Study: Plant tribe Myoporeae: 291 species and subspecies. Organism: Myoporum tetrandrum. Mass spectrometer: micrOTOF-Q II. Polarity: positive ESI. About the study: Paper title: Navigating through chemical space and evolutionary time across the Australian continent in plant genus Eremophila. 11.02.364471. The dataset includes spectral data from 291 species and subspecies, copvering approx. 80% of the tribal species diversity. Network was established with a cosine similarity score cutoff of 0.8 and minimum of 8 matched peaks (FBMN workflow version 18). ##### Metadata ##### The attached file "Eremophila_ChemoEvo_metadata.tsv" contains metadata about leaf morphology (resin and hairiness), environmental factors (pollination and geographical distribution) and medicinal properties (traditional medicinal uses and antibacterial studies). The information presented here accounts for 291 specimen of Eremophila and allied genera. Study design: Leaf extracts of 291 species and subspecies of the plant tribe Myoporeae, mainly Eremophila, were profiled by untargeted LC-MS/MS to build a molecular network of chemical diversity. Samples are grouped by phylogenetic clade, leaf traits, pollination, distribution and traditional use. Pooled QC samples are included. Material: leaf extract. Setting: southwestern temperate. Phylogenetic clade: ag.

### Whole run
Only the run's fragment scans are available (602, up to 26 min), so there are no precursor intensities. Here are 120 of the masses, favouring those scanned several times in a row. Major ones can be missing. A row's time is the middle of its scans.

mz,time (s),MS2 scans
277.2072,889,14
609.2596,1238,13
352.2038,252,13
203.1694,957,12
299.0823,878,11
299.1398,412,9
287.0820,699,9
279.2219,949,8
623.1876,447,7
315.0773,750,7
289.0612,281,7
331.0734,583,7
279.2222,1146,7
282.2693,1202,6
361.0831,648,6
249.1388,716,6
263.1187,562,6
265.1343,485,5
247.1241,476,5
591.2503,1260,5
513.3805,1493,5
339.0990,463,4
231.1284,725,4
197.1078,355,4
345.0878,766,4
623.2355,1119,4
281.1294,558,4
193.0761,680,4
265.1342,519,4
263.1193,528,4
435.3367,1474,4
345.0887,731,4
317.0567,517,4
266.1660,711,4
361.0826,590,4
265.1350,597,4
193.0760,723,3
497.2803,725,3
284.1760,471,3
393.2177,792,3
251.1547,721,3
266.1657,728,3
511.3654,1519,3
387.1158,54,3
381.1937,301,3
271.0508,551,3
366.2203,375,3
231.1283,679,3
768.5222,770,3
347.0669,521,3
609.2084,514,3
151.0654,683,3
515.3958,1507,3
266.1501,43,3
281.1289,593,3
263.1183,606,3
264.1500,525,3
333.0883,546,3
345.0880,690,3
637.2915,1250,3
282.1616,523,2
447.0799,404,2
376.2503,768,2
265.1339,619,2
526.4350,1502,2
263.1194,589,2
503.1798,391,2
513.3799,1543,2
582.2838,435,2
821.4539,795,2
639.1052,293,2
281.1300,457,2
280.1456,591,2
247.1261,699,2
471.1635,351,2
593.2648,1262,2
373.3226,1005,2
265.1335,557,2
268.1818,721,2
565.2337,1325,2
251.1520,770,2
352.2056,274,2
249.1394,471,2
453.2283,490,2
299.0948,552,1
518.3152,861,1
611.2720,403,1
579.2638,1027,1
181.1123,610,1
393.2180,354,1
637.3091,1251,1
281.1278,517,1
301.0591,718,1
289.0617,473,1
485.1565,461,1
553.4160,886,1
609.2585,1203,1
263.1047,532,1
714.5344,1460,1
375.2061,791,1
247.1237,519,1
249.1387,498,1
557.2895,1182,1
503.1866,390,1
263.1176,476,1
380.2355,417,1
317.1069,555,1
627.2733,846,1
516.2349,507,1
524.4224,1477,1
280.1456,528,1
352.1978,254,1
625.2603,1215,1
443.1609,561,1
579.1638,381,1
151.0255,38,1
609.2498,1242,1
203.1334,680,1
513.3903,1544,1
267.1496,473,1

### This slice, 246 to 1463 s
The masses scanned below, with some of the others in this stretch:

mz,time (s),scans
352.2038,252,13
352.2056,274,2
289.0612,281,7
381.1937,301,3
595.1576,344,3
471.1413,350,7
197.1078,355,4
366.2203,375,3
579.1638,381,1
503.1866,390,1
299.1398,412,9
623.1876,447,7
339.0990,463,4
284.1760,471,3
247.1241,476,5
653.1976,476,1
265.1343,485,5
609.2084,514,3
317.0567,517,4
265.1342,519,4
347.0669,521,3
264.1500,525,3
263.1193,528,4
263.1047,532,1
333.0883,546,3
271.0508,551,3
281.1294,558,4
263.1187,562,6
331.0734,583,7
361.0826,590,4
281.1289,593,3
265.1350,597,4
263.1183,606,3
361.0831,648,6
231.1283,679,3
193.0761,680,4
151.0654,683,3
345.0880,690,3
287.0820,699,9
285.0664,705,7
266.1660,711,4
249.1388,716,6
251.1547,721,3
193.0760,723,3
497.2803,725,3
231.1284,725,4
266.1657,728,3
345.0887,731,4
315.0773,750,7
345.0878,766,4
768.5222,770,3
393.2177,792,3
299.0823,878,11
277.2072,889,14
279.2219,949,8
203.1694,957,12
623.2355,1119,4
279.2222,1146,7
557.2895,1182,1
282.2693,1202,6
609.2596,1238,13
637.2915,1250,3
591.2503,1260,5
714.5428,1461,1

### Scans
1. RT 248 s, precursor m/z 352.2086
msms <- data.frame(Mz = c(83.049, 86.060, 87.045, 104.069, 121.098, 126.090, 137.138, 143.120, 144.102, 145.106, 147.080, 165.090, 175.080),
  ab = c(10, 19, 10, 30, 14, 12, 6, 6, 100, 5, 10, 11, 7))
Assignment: Best ion formula, uncertain: C19H30NO5+.
Annotated peaks:
- 83.049 C5H7O+
- 86.060 C4H8NO+
- 87.045 C4H7O2+
- 104.069 C4H10NO2+
- 126.090 C7H12NO+
- 144.102 C7H14NO2+
- 147.080 C10H11O+
- 165.090 C10H13O2+

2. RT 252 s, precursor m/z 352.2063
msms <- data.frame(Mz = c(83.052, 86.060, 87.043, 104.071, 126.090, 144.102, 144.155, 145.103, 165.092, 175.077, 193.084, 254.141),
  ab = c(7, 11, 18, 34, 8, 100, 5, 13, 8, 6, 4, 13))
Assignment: Best ion formula, uncertain: C19H30NO5+.
Annotated peaks:
- 86.060 C4H8NO+
- 87.043 C4H7O2+
- 104.071 C4H10NO2+
- 126.090 C7H12NO+
- 144.102 C7H14NO2+
- 165.092 C10H13O2+
- 193.084 C11H13O3+
- 254.141 C13H20NO4+ loss of C6H10O

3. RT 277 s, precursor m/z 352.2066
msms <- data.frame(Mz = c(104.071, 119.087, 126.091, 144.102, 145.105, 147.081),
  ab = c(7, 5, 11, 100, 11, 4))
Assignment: Best ion formula, uncertain: C19H30NO5+.
Annotated peaks:
- 104.071 C4H10NO2+
- 119.087 C9H11+
- 126.091 C7H12NO+
- 144.102 C7H14NO2+
- 147.081 C10H11O+

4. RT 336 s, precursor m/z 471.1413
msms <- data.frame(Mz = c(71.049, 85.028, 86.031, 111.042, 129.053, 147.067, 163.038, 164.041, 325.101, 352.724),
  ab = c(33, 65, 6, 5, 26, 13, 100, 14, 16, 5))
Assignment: Likely metal adduct ion.

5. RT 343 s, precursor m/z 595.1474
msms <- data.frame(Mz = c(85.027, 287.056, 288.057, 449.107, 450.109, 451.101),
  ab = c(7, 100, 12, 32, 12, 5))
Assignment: Likely formula C30H26O13 ([M+H]+, ion C30H27O13+). Class: Flavonoids.
Possible structures for C30H26O13 [M+H]+ (probability):
- Tiliroside, O=C(C=Cc1ccc(O)cc1)OCC1OC(Oc2c(-c3ccc(O)cc3)oc3cc(O)cc(O)c3c2=O)C(O)C(O)C1O: 10%
- buddlenoid A, O=C(C=Cc1ccc(O)cc1)OCC1OC(Oc2cc(O)c3c(=O)c(O)c(-c4ccc(O)cc4)oc3c2)C(O)C(O)C1O: 5%
- O=C(C=Cc1ccc(O)cc1)OCC1OC(Oc2cc3c(O)cc(=O)cc-3oc2-c2ccc(O)c(O)c2)C(O)C(O)C1O: 4%
- 7-O-(4-Hydroxycinnamoyl) astragalin, O=C(C=Cc1ccc(O)cc1)Oc1cc(O)c2c(=O)c(OC3OC(CO)C(O)C(O)C3O)c(-c3ccc(O)cc3)oc2c1: 3%
- other: 78%
Annotated peaks:
- 85.027 C4H5O2+
- 287.056 C15H11O6+
- 449.107 C21H21O11+
- 451.101 C24H19O9+

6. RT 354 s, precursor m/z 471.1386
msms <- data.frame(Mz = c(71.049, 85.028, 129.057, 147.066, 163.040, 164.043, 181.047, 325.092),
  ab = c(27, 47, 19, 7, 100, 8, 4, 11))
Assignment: Likely metal adduct ion.

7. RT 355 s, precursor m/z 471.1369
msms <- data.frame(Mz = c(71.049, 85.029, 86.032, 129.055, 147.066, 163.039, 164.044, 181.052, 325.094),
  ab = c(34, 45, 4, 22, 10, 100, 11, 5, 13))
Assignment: Likely metal adduct ion.

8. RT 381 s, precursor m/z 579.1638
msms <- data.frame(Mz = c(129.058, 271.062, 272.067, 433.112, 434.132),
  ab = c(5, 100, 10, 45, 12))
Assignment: [M+H]+ of C27H30O14; a weak lead is Isorhoifolin, CC1OC(OCC2OC(Oc3cc(O)c4c(=O)cc(-c5ccc(O)cc5)oc4c3)C(O)C(O)C2O)C(O)C(O)C1O or something close to it.
Annotated peaks:
- 271.062 C15H11O5+
- 433.112 C21H21O10+

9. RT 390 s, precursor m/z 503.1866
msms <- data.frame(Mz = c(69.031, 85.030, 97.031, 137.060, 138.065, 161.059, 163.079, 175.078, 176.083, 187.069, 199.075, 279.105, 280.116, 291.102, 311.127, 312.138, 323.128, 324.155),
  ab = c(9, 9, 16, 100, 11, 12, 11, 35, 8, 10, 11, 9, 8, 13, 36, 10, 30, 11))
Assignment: Likely formula C26H32O11 ([M+H-H2O]+, ion C26H31O10+). A better scan would help confirm this.
Annotated peaks:
- 85.030 C4H5O2+
- 137.060 C8H9O2+
- 161.059 C10H9O2+
- 199.075 C13H11O2+
- 279.105 C11H19O8+
- 291.102 C19H15O3+
- 311.127 C19H19O4+
- 323.128 C20H19O4+

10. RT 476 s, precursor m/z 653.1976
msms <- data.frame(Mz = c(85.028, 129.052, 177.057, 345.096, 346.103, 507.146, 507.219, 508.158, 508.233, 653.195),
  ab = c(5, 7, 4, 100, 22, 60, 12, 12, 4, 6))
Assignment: [M+H]+ of C30H36O16; a weak lead is 3',4',5'-Trimethoxytricetin 7-[rhamnosyl-(1->6)-glucoside], COc1cc(-c2cc(=O)c3c(O)cc(OC4OC(COC5OC(C)C(O)C(O)C5O)C(O)C(O)C4O)cc3o2)cc(OC)c1OC or something close to it. Class: Flavonoids.
Annotated peaks:
- 85.028 C4H5O2+
- 345.096 C18H17O7+
- 507.146 C24H27O12+
- 507.219 C26H35O10+

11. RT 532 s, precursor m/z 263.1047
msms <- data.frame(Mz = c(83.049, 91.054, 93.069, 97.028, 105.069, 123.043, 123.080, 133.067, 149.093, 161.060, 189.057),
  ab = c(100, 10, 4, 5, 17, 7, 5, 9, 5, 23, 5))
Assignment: Best ion formula, uncertain: C10H19N2O4S+. This spectrum alone may not be enough to confirm it.
Annotated peaks:
- 83.049 C5H7O+
- 91.054 C7H7+
- 93.069 C7H9+
- 97.028 C5H5O2+
- 105.069 C8H9+
- 123.043 C7H7O2+
- 123.080 C8H11O+
- 133.067 C6H13OS+
- 149.093 C5H13N2O3+
- 161.060 C10H9O2+
- 189.057 C8H13O3S+ loss of C2H6N2O

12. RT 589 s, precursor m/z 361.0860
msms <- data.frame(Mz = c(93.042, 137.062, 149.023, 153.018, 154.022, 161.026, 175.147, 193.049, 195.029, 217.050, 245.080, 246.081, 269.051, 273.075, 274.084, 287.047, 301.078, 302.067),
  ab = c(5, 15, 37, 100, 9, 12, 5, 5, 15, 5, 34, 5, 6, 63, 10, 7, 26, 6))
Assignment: Likely COc1ccc(C2Oc3cc(O)cc(O)c3C(=O)C2OC(C)=O)cc1O or a close isomer (C18H16O8, [M+H]+). Class: Flavonoids.
Possible structures for C18H16O8 [M+H]+ (probability):
- COc1ccc(C2Oc3cc(O)cc(O)c3C(=O)C2OC(C)=O)cc1O: 25%
- COc1cc(C2Oc3cc(O)cc(O)c3C(=O)C2OC(C)=O)ccc1O: 15%
- other: 60%
Annotated peaks:
- 149.023 C8H5O3+
- 153.018 C7H5O4+
- 193.049 C10H9O4+
- 195.029 C9H7O5+
- 217.050 C12H9O4+
- 245.080 C14H13O4+
- 273.075 C15H13O5+ loss of C3H4O3

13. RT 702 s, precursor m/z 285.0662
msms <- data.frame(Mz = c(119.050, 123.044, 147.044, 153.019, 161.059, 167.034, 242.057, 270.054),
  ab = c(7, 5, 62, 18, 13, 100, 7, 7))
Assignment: Probably not a sample metabolite as such: calcium adduct ion, CaC11H17O6+.

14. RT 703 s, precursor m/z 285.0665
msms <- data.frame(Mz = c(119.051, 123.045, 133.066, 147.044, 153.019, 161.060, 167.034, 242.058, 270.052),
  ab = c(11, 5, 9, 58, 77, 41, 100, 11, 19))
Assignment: Probably not a sample metabolite as such: calcium adduct ion, CaC11H17O6+.

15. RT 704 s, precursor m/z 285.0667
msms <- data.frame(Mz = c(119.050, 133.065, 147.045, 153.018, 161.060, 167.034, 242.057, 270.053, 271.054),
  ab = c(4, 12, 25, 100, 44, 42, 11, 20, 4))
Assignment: Probably not a sample metabolite as such: calcium adduct ion, CaC11H17O6+.

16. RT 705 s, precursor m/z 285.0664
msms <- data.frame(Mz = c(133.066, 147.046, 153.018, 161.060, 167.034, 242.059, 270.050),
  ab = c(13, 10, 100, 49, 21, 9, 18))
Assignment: Probably not a sample metabolite as such: calcium adduct ion, CaC11H17O6+.

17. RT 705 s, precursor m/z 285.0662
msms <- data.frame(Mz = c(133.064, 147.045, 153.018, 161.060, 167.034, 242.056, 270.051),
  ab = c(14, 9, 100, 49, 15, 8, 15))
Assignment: Probably not a sample metabolite as such: calcium adduct ion, CaC11H17O6+.

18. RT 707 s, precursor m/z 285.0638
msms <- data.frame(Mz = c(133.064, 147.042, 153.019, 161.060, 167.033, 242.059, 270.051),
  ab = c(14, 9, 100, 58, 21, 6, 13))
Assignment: Probably not a sample metabolite as such: calcium adduct ion, CaC11H17O6+.

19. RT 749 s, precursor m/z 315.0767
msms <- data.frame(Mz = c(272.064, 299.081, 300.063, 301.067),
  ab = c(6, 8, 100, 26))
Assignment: Likely metal adduct ion.

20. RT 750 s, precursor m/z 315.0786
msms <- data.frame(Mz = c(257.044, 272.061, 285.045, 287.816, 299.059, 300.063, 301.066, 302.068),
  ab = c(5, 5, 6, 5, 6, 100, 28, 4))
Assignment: Likely metal adduct ion.

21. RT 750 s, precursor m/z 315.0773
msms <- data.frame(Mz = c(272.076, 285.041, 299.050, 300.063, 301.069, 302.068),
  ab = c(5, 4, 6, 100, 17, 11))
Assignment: Likely metal adduct ion.

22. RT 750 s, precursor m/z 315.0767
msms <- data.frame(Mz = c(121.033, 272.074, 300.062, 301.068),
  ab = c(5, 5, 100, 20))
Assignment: Likely metal adduct ion.

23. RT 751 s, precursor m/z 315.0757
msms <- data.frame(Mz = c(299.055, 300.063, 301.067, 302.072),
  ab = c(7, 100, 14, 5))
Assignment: Likely metal adduct ion.

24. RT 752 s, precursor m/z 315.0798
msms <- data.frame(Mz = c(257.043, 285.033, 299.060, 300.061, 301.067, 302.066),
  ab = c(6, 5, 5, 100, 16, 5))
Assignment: Likely metal adduct ion.

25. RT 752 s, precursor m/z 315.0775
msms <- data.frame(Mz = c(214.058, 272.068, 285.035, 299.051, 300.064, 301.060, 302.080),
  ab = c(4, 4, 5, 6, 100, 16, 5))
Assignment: Likely metal adduct ion.

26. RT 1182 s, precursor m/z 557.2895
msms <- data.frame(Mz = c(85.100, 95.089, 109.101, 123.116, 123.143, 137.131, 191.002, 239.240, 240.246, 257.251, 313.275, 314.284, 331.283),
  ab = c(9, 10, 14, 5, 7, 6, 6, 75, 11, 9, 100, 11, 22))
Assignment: Tentatively the lipid SQMG 16:0 (C25H48O11S, [M+H]+).
Annotated peaks:
- 85.100 C6H13+
- 109.101 C8H13+
- 123.116 C9H15+
- 137.131 C10H17+
- 313.275 C19H37O3+
- 331.283 C19H39O4+

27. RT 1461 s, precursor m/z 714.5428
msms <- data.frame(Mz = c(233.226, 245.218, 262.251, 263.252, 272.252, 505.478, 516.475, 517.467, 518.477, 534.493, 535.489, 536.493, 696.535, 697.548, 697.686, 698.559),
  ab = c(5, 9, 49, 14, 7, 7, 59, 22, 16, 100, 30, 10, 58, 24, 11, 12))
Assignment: Likely formula C40H75NO9 ([M+H]+, ion C40H76NO9+). A better scan would help confirm this.
Annotated peaks:
- 233.226 C17H29+
- 262.251 C18H32N+
- 505.478 C37H61+
- 516.475 C34H62NO2+
- 517.467 C34H61O3+
- 534.493 C34H64NO3+
- 535.489 C38H63O+
- 696.535 C40H74NO8+ loss of H2O

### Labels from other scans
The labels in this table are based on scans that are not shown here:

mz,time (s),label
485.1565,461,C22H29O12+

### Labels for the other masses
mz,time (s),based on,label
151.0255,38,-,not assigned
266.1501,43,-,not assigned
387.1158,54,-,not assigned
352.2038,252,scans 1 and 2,tentatively C19H30NO5+
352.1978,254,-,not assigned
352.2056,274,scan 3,tentatively C19H30NO5+
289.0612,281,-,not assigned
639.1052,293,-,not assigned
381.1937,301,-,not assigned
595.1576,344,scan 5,probably C30H26O13 [M+H]+
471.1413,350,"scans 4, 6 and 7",probably a metal adduct ion
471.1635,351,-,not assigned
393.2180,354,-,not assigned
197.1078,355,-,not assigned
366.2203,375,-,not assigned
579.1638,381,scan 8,"tentatively Isorhoifolin or an isomer, C27H30O14 [M+H]+"
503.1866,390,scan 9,probably C26H32O11 [M+H-H2O]+
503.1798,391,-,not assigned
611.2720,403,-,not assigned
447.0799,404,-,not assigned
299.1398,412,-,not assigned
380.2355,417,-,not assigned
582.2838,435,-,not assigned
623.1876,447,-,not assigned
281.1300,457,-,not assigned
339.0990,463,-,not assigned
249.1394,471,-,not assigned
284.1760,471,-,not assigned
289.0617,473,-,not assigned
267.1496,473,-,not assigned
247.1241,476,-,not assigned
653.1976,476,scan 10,"tentatively 3',4',5'-Trimethoxytricetin 7-[rhamnosyl-(1->6)-glucoside] or an isomer, C30H36O16 [M+H]+"
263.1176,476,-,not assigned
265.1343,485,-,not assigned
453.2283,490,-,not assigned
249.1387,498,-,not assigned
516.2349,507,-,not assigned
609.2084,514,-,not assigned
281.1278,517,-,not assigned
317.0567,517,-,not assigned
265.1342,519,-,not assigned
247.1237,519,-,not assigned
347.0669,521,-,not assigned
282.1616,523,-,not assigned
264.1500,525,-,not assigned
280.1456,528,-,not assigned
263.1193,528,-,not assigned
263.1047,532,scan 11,tentatively C10H19N2O4S+
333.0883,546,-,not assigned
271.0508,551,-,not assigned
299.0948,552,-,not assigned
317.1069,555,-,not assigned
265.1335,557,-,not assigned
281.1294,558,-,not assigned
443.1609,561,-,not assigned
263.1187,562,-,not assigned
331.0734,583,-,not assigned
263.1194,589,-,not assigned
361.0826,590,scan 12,"likely COc1ccc(C2Oc3cc(O)cc(O)c3C(=O)C2OC(C)=O)cc1O or an isomer, C18H16O8 [M+H]+"
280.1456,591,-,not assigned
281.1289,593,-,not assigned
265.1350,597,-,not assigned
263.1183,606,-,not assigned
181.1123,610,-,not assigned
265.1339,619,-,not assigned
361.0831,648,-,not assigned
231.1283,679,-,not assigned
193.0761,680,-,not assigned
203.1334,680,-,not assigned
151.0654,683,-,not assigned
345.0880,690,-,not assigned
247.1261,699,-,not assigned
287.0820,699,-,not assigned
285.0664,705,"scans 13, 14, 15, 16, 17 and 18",probably a calcium adduct ion
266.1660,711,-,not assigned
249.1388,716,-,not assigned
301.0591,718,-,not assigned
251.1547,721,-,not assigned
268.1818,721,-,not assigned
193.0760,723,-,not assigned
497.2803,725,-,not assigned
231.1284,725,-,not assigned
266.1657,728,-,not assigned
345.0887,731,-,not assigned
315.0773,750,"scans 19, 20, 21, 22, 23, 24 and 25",probably a metal adduct ion
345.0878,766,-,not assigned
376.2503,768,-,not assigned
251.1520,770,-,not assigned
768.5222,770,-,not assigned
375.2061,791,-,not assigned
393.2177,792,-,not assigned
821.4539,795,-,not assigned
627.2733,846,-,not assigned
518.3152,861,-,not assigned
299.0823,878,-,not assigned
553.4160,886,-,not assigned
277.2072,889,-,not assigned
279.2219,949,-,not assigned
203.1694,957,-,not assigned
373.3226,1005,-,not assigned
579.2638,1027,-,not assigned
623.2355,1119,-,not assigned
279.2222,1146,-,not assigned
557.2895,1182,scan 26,"tentatively SQMG 16:0, C25H48O11S [M+H]+"
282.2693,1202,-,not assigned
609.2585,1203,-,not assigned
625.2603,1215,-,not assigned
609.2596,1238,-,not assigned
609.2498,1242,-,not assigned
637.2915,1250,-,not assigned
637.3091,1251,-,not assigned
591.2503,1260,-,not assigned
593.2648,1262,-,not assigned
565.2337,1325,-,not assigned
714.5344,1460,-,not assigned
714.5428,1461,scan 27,probably C40H75NO9 [M+H]+
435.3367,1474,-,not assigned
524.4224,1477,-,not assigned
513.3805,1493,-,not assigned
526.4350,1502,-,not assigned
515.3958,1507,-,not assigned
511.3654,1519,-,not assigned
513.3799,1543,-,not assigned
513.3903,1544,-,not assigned